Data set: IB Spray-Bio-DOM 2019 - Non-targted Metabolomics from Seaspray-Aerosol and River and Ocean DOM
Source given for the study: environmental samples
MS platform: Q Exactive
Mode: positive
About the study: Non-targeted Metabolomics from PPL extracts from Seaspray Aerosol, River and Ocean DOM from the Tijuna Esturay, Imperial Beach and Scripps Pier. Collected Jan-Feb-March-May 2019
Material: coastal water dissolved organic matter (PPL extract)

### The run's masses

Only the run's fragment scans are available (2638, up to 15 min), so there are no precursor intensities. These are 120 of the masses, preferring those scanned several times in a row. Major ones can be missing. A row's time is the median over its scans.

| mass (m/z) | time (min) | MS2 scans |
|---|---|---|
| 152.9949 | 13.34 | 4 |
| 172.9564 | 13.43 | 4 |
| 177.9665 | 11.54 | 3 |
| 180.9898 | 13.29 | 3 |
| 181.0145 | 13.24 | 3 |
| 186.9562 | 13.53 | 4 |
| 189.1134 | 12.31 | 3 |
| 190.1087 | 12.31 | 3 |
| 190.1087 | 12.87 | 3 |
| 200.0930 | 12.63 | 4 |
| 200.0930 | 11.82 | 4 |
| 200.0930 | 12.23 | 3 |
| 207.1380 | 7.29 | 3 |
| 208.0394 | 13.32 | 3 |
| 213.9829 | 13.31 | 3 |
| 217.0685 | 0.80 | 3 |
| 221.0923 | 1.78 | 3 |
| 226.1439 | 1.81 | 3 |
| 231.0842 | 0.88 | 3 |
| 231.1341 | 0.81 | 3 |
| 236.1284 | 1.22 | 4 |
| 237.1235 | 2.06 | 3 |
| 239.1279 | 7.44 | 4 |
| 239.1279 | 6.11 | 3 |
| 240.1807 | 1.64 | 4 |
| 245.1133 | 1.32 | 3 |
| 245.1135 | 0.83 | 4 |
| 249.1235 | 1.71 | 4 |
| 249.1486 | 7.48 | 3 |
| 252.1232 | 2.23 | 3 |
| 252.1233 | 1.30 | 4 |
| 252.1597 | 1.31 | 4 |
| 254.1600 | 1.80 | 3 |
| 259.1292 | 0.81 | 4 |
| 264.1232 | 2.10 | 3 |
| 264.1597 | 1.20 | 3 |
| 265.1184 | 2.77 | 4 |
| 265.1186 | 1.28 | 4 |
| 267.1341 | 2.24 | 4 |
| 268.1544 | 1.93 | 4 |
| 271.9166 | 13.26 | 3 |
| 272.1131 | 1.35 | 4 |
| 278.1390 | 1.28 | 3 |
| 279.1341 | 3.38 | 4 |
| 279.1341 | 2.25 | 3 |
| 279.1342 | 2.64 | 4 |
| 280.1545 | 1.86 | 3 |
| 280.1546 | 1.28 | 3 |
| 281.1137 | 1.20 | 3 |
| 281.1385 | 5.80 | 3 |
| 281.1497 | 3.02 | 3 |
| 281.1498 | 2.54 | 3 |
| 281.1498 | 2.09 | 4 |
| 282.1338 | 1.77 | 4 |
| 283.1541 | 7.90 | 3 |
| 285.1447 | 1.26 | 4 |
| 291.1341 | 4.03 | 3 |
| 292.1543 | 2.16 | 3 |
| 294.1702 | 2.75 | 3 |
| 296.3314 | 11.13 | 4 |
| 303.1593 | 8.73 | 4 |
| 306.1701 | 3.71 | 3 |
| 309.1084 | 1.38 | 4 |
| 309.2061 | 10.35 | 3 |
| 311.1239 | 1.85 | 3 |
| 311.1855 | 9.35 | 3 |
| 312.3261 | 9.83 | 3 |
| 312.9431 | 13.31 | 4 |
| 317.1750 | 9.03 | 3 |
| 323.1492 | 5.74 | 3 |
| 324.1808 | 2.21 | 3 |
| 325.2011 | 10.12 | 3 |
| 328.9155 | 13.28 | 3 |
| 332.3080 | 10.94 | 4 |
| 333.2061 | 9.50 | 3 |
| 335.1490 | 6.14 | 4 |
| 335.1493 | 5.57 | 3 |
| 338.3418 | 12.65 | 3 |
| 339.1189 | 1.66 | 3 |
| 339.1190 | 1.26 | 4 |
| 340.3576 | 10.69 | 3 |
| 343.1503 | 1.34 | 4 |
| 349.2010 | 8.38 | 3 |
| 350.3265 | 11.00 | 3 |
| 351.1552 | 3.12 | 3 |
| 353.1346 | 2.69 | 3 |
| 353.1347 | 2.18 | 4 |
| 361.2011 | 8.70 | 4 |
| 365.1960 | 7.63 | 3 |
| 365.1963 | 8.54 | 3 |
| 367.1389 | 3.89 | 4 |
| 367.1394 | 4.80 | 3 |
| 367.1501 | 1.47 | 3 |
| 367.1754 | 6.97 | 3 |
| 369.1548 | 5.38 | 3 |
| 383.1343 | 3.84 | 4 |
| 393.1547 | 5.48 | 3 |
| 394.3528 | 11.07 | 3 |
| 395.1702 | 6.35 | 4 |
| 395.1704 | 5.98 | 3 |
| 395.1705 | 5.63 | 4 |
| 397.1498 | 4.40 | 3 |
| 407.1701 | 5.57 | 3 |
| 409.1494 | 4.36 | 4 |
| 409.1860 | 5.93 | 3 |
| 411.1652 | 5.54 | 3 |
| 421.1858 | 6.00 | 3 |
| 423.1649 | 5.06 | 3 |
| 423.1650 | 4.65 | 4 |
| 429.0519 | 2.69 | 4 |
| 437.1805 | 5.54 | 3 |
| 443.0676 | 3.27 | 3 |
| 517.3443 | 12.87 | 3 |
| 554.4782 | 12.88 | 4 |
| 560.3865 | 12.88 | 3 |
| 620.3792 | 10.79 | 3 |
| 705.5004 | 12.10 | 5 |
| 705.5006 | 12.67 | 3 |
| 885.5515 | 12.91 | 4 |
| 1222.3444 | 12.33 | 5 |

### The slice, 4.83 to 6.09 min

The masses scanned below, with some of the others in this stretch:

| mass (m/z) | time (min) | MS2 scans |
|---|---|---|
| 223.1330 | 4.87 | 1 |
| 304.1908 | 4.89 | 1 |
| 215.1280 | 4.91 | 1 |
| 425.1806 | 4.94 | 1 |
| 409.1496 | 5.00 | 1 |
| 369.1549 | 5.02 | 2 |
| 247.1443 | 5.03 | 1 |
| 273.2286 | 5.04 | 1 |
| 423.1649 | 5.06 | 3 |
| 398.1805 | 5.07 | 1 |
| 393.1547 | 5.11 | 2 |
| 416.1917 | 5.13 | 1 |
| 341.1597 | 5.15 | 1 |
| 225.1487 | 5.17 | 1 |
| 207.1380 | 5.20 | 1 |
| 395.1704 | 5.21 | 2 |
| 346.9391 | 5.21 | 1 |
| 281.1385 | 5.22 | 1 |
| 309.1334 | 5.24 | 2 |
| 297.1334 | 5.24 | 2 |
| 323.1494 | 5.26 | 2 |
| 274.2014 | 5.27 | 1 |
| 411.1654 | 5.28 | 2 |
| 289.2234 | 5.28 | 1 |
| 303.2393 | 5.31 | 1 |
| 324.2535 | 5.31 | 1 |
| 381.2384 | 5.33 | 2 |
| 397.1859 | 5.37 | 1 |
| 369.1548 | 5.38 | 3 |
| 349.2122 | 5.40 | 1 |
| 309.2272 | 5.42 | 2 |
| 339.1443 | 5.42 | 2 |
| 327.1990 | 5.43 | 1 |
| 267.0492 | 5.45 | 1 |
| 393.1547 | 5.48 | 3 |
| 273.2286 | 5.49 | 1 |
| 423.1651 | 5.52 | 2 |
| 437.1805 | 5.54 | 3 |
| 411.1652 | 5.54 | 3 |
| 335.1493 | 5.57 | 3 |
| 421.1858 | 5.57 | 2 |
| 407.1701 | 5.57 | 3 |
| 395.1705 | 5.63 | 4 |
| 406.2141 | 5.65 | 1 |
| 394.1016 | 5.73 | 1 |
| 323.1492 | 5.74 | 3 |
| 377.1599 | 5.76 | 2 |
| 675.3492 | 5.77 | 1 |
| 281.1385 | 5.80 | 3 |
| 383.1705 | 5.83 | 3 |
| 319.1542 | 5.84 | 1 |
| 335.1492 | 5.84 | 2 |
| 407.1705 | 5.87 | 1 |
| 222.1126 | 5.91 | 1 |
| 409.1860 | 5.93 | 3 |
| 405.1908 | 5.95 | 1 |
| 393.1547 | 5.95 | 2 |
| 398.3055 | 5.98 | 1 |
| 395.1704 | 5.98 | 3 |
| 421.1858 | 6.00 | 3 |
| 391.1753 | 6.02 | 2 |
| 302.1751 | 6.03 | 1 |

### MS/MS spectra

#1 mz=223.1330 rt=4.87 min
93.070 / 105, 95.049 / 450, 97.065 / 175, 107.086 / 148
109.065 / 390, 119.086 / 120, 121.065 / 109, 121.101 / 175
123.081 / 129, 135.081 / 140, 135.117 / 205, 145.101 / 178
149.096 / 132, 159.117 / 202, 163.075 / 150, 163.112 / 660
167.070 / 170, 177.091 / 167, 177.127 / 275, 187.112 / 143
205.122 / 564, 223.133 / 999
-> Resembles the [M+H-H2O]+ spectrum of 2-(6-hydroxy-6-methyloctyl)-2H-furan-5-one (CCC(C)(O)CCCCCC1C=CC(=O)O1, m/z 209.1536); the precursor differs by +O -H2. That gives C13H19O3+. The formula is firmer than the structure.
Fragment ions: m/z 93.070 C7H9+; m/z 95.049 C6H7O+; m/z 97.065 C6H9O+; m/z 107.086 C8H11+; m/z 109.065 C7H9O+; m/z 119.086 C9H11+; m/z 121.065 C8H9O+; m/z 121.101 C9H13+; m/z 123.081 C8H11O+; m/z 135.081 C9H11O+ (loss of C4H8O2); m/z 135.117 C10H15+ (loss of C3H4O3); m/z 145.101 C11H13+ (loss of C2H6O3); m/z 149.096 C10H13O+ (loss of C3H6O2); m/z 163.075 C10H11O2+ (loss of C3H8O); m/z 163.112 C11H15O+ (loss of C2H4O2); m/z 167.070 C9H11O3+ (loss of C4H8); m/z 177.127 C12H17O+ (loss of CH2O2); m/z 187.112 C13H15O+ (loss of 2 H2O); m/z 205.122 C13H17O2+ (loss of H2O); m/z 223.133 C13H19O3+ (precursor)

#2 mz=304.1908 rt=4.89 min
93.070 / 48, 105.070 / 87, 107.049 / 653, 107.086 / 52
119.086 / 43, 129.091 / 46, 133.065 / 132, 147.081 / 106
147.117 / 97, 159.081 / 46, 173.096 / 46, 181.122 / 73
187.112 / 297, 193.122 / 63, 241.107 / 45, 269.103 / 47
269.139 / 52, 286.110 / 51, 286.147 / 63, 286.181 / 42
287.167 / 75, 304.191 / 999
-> Composition C18H26NO3+; not identified further.
Fragment ions: m/z 93.070 C7H9+; m/z 105.070 C8H9+; m/z 107.049 C7H7O+; m/z 107.086 C8H11+; m/z 119.086 C9H11+; m/z 129.091 C7H13O2+; m/z 133.065 C9H9O+; m/z 147.081 C10H11O+; m/z 147.117 C11H15+; m/z 159.081 C11H11O+; m/z 173.096 C12H13O+; m/z 181.122 C11H17O2+; m/z 187.112 C13H15O+; m/z 193.122 C12H17O2+; m/z 286.181 C18H24NO2+ (loss of H2O); m/z 304.191 C18H26NO3+ (precursor)

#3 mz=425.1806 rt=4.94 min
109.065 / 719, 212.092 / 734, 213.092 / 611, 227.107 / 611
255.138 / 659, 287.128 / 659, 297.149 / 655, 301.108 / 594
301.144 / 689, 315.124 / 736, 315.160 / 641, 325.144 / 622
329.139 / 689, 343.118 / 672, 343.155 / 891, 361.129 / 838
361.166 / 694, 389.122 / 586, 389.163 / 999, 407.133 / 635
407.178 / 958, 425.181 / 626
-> Tentative composition C21H29O9+.
Fragment ions: m/z 109.065 C7H9O+; m/z 213.092 C14H13O2+; m/z 227.107 C15H15O2+; m/z 255.138 C17H19O2+; m/z 287.128 C17H19O4+; m/z 297.149 C19H21O3+; m/z 301.144 C18H21O4+; m/z 315.124 C18H19O5+; m/z 315.160 C19H23O4+; m/z 325.144 C20H21O4+; m/z 329.139 C19H21O5+; m/z 343.118 C19H19O6+; m/z 343.155 C20H23O5+; m/z 361.129 C19H21O7+; m/z 361.166 C20H25O6+ (loss of CH2O2 + H2O); m/z 425.181 C21H29O9+ (precursor)

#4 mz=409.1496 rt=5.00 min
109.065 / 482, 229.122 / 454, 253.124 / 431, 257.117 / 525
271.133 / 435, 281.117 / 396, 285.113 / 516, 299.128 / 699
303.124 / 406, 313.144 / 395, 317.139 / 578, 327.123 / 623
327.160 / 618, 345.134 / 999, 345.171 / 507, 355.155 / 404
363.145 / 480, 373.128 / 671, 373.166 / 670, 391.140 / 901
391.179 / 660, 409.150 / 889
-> Likely formula C20H24O9 ([M+H]+, ion C20H25O9+).
Fragment ions: m/z 109.065 C7H9O+; m/z 229.122 C15H17O2+; m/z 257.117 C16H17O3+; m/z 271.133 C17H19O3+; m/z 281.117 C18H17O3+; m/z 285.113 C17H17O4+; m/z 299.128 C18H19O4+; m/z 303.124 C17H19O5+; m/z 313.144 C19H21O4+ (loss of CH4O5); m/z 317.139 C18H21O5+ (loss of C2H4O4); m/z 327.123 C19H19O5+; m/z 345.134 C19H21O6+ (loss of CH2O2 + H2O); m/z 373.128 C20H21O7+ (loss of 2 H2O); m/z 391.140 C20H23O8+ (loss of H2O); m/z 409.150 C20H25O9+ (precursor)
Possible structures for C20H24O9 [M+H]+ (probability): 0.19 Eurycomanone, C=C1C(O)C2(O)OCC34C(CC5C(C)=CC(=O)C(O)C5(C)C23)OC(=O)C(O)C14O; 0.10 CC1C(=O)OC2C(O)C34C5CC(C(C)(C)C)C36CC(=O)OC6OC4(C(=O)O5)C12O; 0.05 CC1=CC(=O)C(O)C2(C)C1CC1OC(=O)C(O)C3(O)C(C)C4(O)C(=O)OCC13C42; 0.66 something else

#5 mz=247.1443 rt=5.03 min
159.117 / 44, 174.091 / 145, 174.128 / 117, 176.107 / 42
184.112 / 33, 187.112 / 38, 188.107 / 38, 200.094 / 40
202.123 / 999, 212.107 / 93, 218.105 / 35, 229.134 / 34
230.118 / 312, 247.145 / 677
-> Composition C14H19N2O2+; not identified further.
Fragment ions: m/z 159.117 C12H15+ (loss of C2H4N2O2); m/z 174.091 C11H12NO+ (loss of C3H7NO); m/z 174.128 C12H16N+ (loss of C2H3NO2); m/z 176.107 C11H14NO+ (loss of C3H5NO); m/z 202.123 C13H16NO+ (loss of CH3NO); m/z 212.107 C14H14NO+ (loss of H2O + NH3); m/z 230.118 C14H16NO2+ (loss of NH3); m/z 247.145 C14H19N2O2+ (precursor)

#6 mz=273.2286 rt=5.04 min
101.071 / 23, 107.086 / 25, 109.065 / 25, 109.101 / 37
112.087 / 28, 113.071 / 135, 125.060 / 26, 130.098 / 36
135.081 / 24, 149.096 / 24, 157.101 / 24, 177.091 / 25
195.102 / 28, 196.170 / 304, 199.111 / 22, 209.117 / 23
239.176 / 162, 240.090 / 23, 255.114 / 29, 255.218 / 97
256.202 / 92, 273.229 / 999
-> Composition C13H29N4O2+; not identified further.
Fragment ions: m/z 101.071 C4H9N2O+; m/z 107.086 C8H11+; m/z 109.065 C7H9O+; m/z 109.101 C8H13+; m/z 112.087 C5H10N3+; m/z 113.071 C5H9N2O+; m/z 125.060 C7H9O2+; m/z 130.098 C5H12N3O+; m/z 135.081 C9H11O+; m/z 149.096 C10H13O+; m/z 196.170 C12H22NO+ (loss of CH7N3O); m/z 255.218 C13H27N4O+ (loss of H2O); m/z 256.202 C13H26N3O2+ (loss of NH3); m/z 273.229 C13H29N4O2+ (precursor)

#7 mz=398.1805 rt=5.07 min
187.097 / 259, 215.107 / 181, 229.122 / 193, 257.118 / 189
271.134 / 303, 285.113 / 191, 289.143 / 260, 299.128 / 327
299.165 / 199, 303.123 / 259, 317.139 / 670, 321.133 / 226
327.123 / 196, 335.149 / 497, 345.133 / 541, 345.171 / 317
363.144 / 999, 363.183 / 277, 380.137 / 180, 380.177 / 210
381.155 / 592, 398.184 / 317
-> Likely formula C19H24O8 ([M+NH4]+, ion C19H28NO8+).
Fragment ions: m/z 187.097 C9H15O4+; m/z 215.107 C14H15O2+; m/z 229.122 C15H17O2+; m/z 257.118 C16H17O3+; m/z 271.134 C17H19O3+; m/z 285.113 C17H17O4+; m/z 289.143 C17H21O4+; m/z 299.128 C18H19O4+; m/z 303.123 C17H19O5+; m/z 317.139 C18H21O5+; m/z 321.133 C17H21O6+ (loss of C2H7NO2); m/z 327.123 C19H19O5+; m/z 335.149 C18H23O6+ (loss of CH5NO2); m/z 345.133 C19H21O6+ (loss of 2 H2O + NH3); m/z 363.144 C19H23O7+ (loss of H2O + NH3); m/z 381.155 C19H25O8+ (loss of NH3); m/z 398.184 C19H28NO8+ (precursor)

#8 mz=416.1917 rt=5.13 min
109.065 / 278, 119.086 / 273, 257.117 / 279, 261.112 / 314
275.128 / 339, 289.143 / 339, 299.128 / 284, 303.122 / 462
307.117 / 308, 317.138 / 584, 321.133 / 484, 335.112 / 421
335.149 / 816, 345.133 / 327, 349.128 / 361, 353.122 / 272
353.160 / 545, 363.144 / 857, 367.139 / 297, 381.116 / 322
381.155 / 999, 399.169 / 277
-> Composition C19H30NO9+; not identified further.
Fragment ions: m/z 109.065 C7H9O+; m/z 119.086 C9H11+; m/z 257.117 C16H17O3+; m/z 275.128 C16H19O4+; m/z 289.143 C17H21O4+; m/z 299.128 C18H19O4+; m/z 303.122 C17H19O5+; m/z 307.117 C16H19O6+; m/z 317.138 C18H21O5+; m/z 321.133 C17H21O6+; m/z 335.112 C17H19O7+; m/z 335.149 C18H23O6+; m/z 345.133 C19H21O6+; m/z 349.128 C18H21O7+; m/z 353.160 C18H25O7+ (loss of CH5NO2); m/z 363.144 C19H23O7+ (loss of 2 H2O + NH3); m/z 367.139 C18H23O8+; m/z 381.155 C19H25O8+ (loss of H2O + NH3)

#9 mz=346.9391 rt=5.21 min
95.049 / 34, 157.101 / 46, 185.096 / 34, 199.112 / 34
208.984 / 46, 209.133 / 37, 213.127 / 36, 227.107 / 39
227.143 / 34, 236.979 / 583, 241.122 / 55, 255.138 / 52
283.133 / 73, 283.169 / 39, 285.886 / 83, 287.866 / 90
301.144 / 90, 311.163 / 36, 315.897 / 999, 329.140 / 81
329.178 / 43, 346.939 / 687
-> Likely formula C11H12Br2N2O ([M+H]+, ion C11H13Br2N2O+).
Fragment ions: m/z 236.979 C10H8BrNO+•; m/z 285.886 C9H6Br2N+ (loss of C2H7NO); m/z 287.866 C8H4Br2NO+ (loss of C3H9N); m/z 315.897 C10H8Br2NO+ (loss of CH5N); m/z 346.939 C11H13Br2N2O+ (precursor)

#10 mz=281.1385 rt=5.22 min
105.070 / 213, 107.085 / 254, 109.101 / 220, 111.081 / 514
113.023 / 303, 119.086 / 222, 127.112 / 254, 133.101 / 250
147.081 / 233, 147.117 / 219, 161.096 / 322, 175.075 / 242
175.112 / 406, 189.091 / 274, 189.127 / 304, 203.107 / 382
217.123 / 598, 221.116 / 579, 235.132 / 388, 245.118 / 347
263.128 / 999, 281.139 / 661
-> Likely formula C15H20O5 ([M+H]+, ion C15H21O5+).
Fragment ions: m/z 105.070 C8H9+; m/z 107.085 C8H11+; m/z 109.101 C8H13+; m/z 111.081 C7H11O+; m/z 113.023 C5H5O3+; m/z 119.086 C9H11+; m/z 127.112 C8H15O+; m/z 133.101 C10H13+; m/z 147.081 C10H11O+; m/z 147.117 C11H15+; m/z 161.096 C11H13O+; m/z 175.075 C11H11O2+; m/z 175.112 C12H15O+; m/z 189.091 C12H13O2+ (loss of C3H8O3); m/z 189.127 C13H17O+ (loss of C2H4O4); m/z 203.107 C13H15O2+ (loss of C2H6O3); m/z 217.123 C14H17O2+ (loss of CH2O2 + H2O); m/z 235.132 C14H19O3+ (loss of CH2O2); m/z 245.118 C15H17O3+ (loss of 2 H2O); m/z 263.128 C15H19O4+ (loss of H2O); m/z 281.139 C15H21O5+ (precursor)

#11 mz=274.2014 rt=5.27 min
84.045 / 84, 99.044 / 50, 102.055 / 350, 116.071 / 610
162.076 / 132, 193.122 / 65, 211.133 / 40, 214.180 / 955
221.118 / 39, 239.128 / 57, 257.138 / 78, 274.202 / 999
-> Likely formula C14H27NO4 ([M+H]+, ion C14H28NO4+). Class: Carboxylic acids and derivatives.
Fragment ions: m/z 84.045 C4H6NO+; m/z 99.044 C5H7O2+; m/z 102.055 C4H8NO2+; m/z 116.071 C5H10NO2+; m/z 162.076 C6H12NO4+; m/z 193.122 C12H17O2+; m/z 211.133 C12H19O3+; m/z 214.180 C12H24NO2+ (loss of C2H4O2); m/z 274.202 C14H28NO4+ (precursor)
Possible structures for C14H27NO4 [M+H]+ (probability): 0.36 3-[2-carboxyethyl(octyl)amino]propanoic acid, CCCCCCCCN(CCC(=O)O)CCC(=O)O; 0.18 3-[2-carboxyethyl(2-ethylhexyl)amino]propanoic acid, CCCCC(CC)CN(CCC(=O)O)CCC(=O)O; 0.46 something else

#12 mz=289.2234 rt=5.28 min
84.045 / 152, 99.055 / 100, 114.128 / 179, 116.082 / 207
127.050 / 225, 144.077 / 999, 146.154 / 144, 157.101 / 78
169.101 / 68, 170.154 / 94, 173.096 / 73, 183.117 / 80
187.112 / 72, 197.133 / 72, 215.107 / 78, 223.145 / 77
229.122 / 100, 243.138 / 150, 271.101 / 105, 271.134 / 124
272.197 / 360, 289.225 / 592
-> Tentative composition C13H29N4O3+.
Fragment ions: m/z 84.045 C4H6NO+; m/z 99.055 C4H7N2O+; m/z 114.128 C7H16N+; m/z 116.082 C4H10N3O+; m/z 127.050 C5H7N2O2+; m/z 144.077 C5H10N3O2+; m/z 146.154 C8H20NO+; m/z 170.154 C10H20NO+; m/z 272.197 C13H26N3O3+ (loss of NH3); m/z 289.225 C13H29N4O3+ (precursor)

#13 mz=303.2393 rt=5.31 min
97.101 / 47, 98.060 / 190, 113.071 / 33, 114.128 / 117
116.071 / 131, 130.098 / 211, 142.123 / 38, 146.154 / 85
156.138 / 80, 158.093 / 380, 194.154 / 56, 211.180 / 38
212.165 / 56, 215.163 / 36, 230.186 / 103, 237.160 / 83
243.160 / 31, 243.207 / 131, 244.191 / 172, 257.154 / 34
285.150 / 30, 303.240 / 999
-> Candidate ion formulas, none certain: C14H31N4O3+, score 0.27. Fragments with one fitting formula: 158.093 C6H12N3O2+, 156.138 C9H18NO+, 146.154 C8H20NO+, 142.123 C8H16NO+, 130.098 C5H12N3O+, 116.071 C5H10NO2+, 114.128 C7H16N+, 113.071 C5H9N2O+, 98.060 C5H8NO+, 97.101 C7H13+.

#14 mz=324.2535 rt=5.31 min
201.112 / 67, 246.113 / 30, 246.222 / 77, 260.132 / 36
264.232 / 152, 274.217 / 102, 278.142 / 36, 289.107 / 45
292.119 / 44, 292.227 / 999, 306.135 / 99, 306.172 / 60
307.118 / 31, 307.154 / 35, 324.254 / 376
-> Composition C19H34NO3+; not identified further.
Fragment ions: m/z 246.222 C17H28N+ (loss of C2H6O3); m/z 264.232 C17H30NO+ (loss of C2H4O2); m/z 274.217 C18H28NO+; m/z 292.227 C18H30NO2+ (loss of CH4O); m/z 324.254 C19H34NO3+ (precursor)

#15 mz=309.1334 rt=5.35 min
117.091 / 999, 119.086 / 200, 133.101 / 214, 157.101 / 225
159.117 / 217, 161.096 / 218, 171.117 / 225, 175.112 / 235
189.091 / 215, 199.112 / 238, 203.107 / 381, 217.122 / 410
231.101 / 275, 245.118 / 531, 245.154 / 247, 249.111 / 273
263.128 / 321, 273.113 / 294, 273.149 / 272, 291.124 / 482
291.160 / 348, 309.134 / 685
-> Likely formula C16H20O6 ([M+H]+, ion C16H21O6+).
Fragment ions: m/z 117.091 C6H13O2+; m/z 119.086 C9H11+; m/z 133.101 C10H13+; m/z 157.101 C12H13+; m/z 159.117 C12H15+; m/z 161.096 C11H13O+; m/z 171.117 C13H15+; m/z 175.112 C12H15O+; m/z 189.091 C12H13O2+; m/z 199.112 C14H15O+; m/z 203.107 C13H15O2+; m/z 217.122 C14H17O2+ (loss of C2H4O4); m/z 231.101 C14H15O3+ (loss of C2H6O3); m/z 245.118 C15H17O3+ (loss of CH2O2 + H2O); m/z 249.111 C14H17O4+ (loss of C2H4O2); m/z 263.128 C15H19O4+ (loss of CH2O2); m/z 273.113 C16H17O4+ (loss of 2 H2O); m/z 291.124 C16H19O5+ (loss of H2O); m/z 309.134 C16H21O6+ (precursor)

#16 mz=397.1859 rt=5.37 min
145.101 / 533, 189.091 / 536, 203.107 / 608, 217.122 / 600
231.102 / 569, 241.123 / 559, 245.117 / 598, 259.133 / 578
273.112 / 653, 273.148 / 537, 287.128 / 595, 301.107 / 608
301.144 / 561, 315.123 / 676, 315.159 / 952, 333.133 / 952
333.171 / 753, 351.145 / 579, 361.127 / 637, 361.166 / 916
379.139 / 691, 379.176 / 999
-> Likely formula C20H28O8 ([M+H]+, ion C20H29O8+).
Fragment ions: m/z 145.101 C11H13+; m/z 189.091 C12H13O2+; m/z 203.107 C13H15O2+; m/z 217.122 C14H17O2+; m/z 231.102 C14H15O3+; m/z 245.117 C15H17O3+; m/z 259.133 C16H19O3+; m/z 273.148 C17H21O3+; m/z 287.128 C17H19O4+; m/z 301.107 C17H17O5+; m/z 301.144 C18H21O4+; m/z 315.123 C18H19O5+; m/z 315.159 C19H23O4+; m/z 333.133 C18H21O6+; m/z 333.171 C19H25O5+ (loss of CH2O2 + H2O); m/z 351.145 C18H23O7+ (loss of C2H6O); m/z 361.166 C20H25O6+ (loss of 2 H2O); m/z 379.176 C20H27O7+ (loss of H2O)

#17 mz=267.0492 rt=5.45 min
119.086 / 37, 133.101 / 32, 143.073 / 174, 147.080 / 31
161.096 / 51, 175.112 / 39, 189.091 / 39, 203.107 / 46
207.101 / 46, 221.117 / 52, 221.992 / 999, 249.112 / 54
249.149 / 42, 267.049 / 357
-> Likely formula C12H15BrN2 ([M+H]+, ion C12H16BrN2+). Class: Indoles and derivatives.
Fragment ions: m/z 143.073 C10H9N+•; m/z 221.992 C10H9BrN+ (loss of C2H7N); m/z 267.049 C12H16BrN2+ (precursor)

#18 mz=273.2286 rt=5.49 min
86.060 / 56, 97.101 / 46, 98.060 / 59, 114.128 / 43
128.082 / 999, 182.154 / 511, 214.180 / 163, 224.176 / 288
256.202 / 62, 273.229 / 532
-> Likely formula C13H28N4O2 ([M+H]+, ion C13H29N4O2+).
Fragment ions: m/z 86.060 C4H8NO+; m/z 97.101 C7H13+; m/z 98.060 C5H8NO+; m/z 114.128 C7H16N+; m/z 128.082 C5H10N3O+; m/z 182.154 C11H20NO+ (loss of C2H9N3O); m/z 214.180 C12H24NO2+ (loss of CH5N3); m/z 224.176 C12H22N3O+; m/z 256.202 C13H26N3O2+ (loss of NH3); m/z 273.229 C13H29N4O2+ (precursor)
Possible structures for C13H28N4O2 [M+H]+ (probability): 0.21 3-carbamimidamido-N-(2-methoxyheptyl)-2-methylpropanamide, CCCCCC(CNC(=O)C(C)CNC(=N)N)OC; 0.17 CCCCCC(CNC(=O)C(C)CNC=NN)OC; 0.62 something else

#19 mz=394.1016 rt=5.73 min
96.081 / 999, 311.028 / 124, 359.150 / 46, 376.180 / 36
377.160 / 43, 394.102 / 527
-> Candidate ion formulas, none certain: C19H25BrNO3+, score 0.11. Fragments with one fitting formula: 96.081 C6H10N+.

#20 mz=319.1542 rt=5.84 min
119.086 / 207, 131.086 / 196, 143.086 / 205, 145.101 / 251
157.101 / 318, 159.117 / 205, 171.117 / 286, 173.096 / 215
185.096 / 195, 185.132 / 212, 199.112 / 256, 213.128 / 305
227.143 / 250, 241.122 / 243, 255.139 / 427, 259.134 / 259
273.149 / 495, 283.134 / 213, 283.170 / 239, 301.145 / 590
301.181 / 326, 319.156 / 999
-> Composition C18H23O5+; not identified further.
Fragment ions: m/z 119.086 C9H11+; m/z 131.086 C10H11+; m/z 143.086 C11H11+; m/z 145.101 C11H13+; m/z 157.101 C12H13+; m/z 159.117 C12H15+; m/z 171.117 C13H15+; m/z 173.096 C12H13O+; m/z 185.096 C13H13O+; m/z 185.132 C14H17+; m/z 199.112 C14H15O+; m/z 213.128 C15H17O+; m/z 227.143 C16H19O+ (loss of C2H4O4); m/z 241.122 C16H17O2+ (loss of C2H6O3); m/z 255.139 C17H19O2+ (loss of CH2O2 + H2O); m/z 273.149 C17H21O3+ (loss of CH2O2); m/z 283.134 C18H19O3+ (loss of 2 H2O); m/z 319.156 C18H23O5+ (precursor)

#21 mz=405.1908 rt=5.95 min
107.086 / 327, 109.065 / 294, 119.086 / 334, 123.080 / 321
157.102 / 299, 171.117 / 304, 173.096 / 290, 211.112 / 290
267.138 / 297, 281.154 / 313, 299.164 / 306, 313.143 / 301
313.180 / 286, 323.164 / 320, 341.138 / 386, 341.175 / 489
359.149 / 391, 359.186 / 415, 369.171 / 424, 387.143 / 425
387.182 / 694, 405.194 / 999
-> Likely formula C22H28O7 ([M+H]+, ion C22H29O7+).
Fragment ions: m/z 107.086 C8H11+; m/z 109.065 C7H9O+; m/z 119.086 C9H11+; m/z 123.080 C8H11O+; m/z 157.102 C12H13+; m/z 171.117 C13H15+; m/z 173.096 C12H13O+; m/z 211.112 C15H15O+; m/z 267.138 C18H19O2+; m/z 281.154 C19H21O2+; m/z 299.164 C19H23O3+; m/z 313.143 C19H21O4+ (loss of C3H8O3); m/z 313.180 C20H25O3+ (loss of C2H4O4); m/z 323.164 C21H23O3+; m/z 341.138 C20H21O5+; m/z 341.175 C21H25O4+ (loss of CH2O2 + H2O); m/z 359.149 C20H23O6+ (loss of C2H6O); m/z 359.186 C21H27O5+ (loss of CH2O2); m/z 369.171 C22H25O5+ (loss of 2 H2O); m/z 387.182 C22H27O6+ (loss of H2O); m/z 405.194 C22H29O7+ (precursor)

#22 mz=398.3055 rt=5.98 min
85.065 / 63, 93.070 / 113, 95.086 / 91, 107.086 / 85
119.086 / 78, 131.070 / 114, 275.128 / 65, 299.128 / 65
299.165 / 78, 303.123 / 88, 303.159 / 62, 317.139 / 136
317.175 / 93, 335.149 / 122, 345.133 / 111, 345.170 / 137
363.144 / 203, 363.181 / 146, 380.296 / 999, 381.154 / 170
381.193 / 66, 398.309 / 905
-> Candidate ion formulas, none certain: C26H40NO2+, score 0.77. Top candidate: [M+H]+ of C26H39NO2. Assuming C26H40NO2+: assigned ions: 380.296 C26H38NO+, 119.086 C9H11+, 107.086 C8H11+, 95.086 C7H11+, 93.070 C7H9+, 85.065 C5H9O+. Neutral losses: H2O to 380.296.

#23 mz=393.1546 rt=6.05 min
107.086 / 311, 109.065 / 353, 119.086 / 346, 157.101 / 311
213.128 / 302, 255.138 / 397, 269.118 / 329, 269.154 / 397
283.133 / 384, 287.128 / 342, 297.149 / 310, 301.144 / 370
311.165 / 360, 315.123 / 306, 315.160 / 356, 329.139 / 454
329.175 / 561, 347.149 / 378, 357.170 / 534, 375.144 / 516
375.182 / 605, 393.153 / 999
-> Likely formula C20H24O8 ([M+H]+, ion C20H25O8+).
Fragment ions: m/z 107.086 C8H11+; m/z 109.065 C7H9O+; m/z 119.086 C9H11+; m/z 157.101 C12H13+; m/z 213.128 C15H17O+; m/z 255.138 C17H19O2+; m/z 269.118 C17H17O3+; m/z 269.154 C18H21O2+; m/z 283.133 C18H19O3+; m/z 287.128 C17H19O4+; m/z 297.149 C19H21O3+ (loss of CH4O5); m/z 301.144 C18H21O4+ (loss of C2H4O4); m/z 315.123 C18H19O5+ (loss of C2H6O3); m/z 315.160 C19H23O4+ (loss of CH2O4); m/z 329.139 C19H21O5+ (loss of CH2O2 + H2O); m/z 347.149 C19H23O6+ (loss of CH2O2); m/z 375.144 C20H23O7+ (loss of H2O); m/z 393.153 C20H25O8+ (precursor)

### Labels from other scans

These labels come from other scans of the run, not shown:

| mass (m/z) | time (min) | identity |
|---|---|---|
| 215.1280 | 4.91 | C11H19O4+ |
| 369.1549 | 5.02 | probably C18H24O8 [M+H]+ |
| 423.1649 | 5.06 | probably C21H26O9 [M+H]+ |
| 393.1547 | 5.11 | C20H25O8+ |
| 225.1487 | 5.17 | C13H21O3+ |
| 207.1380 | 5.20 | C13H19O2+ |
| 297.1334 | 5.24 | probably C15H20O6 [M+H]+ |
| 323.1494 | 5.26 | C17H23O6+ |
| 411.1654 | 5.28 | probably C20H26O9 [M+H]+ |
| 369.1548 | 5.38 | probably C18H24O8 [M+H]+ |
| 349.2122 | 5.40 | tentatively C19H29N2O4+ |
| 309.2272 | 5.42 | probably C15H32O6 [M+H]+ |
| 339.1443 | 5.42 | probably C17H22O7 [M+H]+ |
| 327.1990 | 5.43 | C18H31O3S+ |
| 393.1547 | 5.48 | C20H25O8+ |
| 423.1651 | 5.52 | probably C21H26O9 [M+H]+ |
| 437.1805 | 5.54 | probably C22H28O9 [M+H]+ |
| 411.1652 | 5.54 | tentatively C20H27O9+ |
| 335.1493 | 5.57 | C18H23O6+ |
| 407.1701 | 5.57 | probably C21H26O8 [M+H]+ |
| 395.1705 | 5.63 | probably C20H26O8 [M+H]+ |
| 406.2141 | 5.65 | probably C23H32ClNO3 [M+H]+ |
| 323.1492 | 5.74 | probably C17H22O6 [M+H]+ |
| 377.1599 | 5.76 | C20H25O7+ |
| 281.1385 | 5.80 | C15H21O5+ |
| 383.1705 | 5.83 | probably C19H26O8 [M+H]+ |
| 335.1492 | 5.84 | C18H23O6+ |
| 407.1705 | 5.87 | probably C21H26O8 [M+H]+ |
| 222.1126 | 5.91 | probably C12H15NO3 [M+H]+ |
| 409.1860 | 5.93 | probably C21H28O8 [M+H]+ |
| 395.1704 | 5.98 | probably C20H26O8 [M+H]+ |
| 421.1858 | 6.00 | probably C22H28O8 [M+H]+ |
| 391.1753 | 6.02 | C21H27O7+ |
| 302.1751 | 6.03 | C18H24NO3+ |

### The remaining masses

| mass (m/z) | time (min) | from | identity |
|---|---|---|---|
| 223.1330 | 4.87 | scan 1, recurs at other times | C13H19O3+ (perhaps background, or a peak's tail) |
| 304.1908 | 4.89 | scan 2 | C18H26NO3+ |
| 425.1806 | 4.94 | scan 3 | tentatively C21H29O9+ |
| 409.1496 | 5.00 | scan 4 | probably C20H24O9 [M+H]+ |
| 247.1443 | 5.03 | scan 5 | C14H19N2O2+ |
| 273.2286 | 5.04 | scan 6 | C13H29N4O2+ |
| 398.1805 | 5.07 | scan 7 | probably C19H24O8 [M+NH4]+ |
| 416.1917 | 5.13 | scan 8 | C19H30NO9+ |
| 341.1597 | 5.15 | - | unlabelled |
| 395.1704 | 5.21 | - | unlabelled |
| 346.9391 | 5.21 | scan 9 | probably C11H12Br2N2O [M+H]+ |
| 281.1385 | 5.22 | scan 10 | probably C15H20O5 [M+H]+ |
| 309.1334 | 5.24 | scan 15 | probably C16H20O6 [M+H]+ |
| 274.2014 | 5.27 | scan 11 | probably C14H27NO4 [M+H]+ |
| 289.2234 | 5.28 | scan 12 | tentatively C13H29N4O3+ |
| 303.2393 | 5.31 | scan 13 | unlabelled |
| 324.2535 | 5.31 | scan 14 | C19H34NO3+ |
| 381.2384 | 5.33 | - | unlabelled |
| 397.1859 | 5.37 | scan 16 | probably C20H28O8 [M+H]+ |
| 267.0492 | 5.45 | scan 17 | probably C12H15BrN2 [M+H]+ |
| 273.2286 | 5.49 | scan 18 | probably C13H28N4O2 [M+H]+ |
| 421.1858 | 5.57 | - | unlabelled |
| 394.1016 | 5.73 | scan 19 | unlabelled |
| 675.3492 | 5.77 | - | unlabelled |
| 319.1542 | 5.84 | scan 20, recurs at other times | C18H23O5+ (perhaps background, or a peak's tail) |
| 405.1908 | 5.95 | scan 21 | probably C22H28O7 [M+H]+ |
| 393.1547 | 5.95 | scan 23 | probably C20H24O8 [M+H]+ |
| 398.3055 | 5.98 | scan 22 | unlabelled |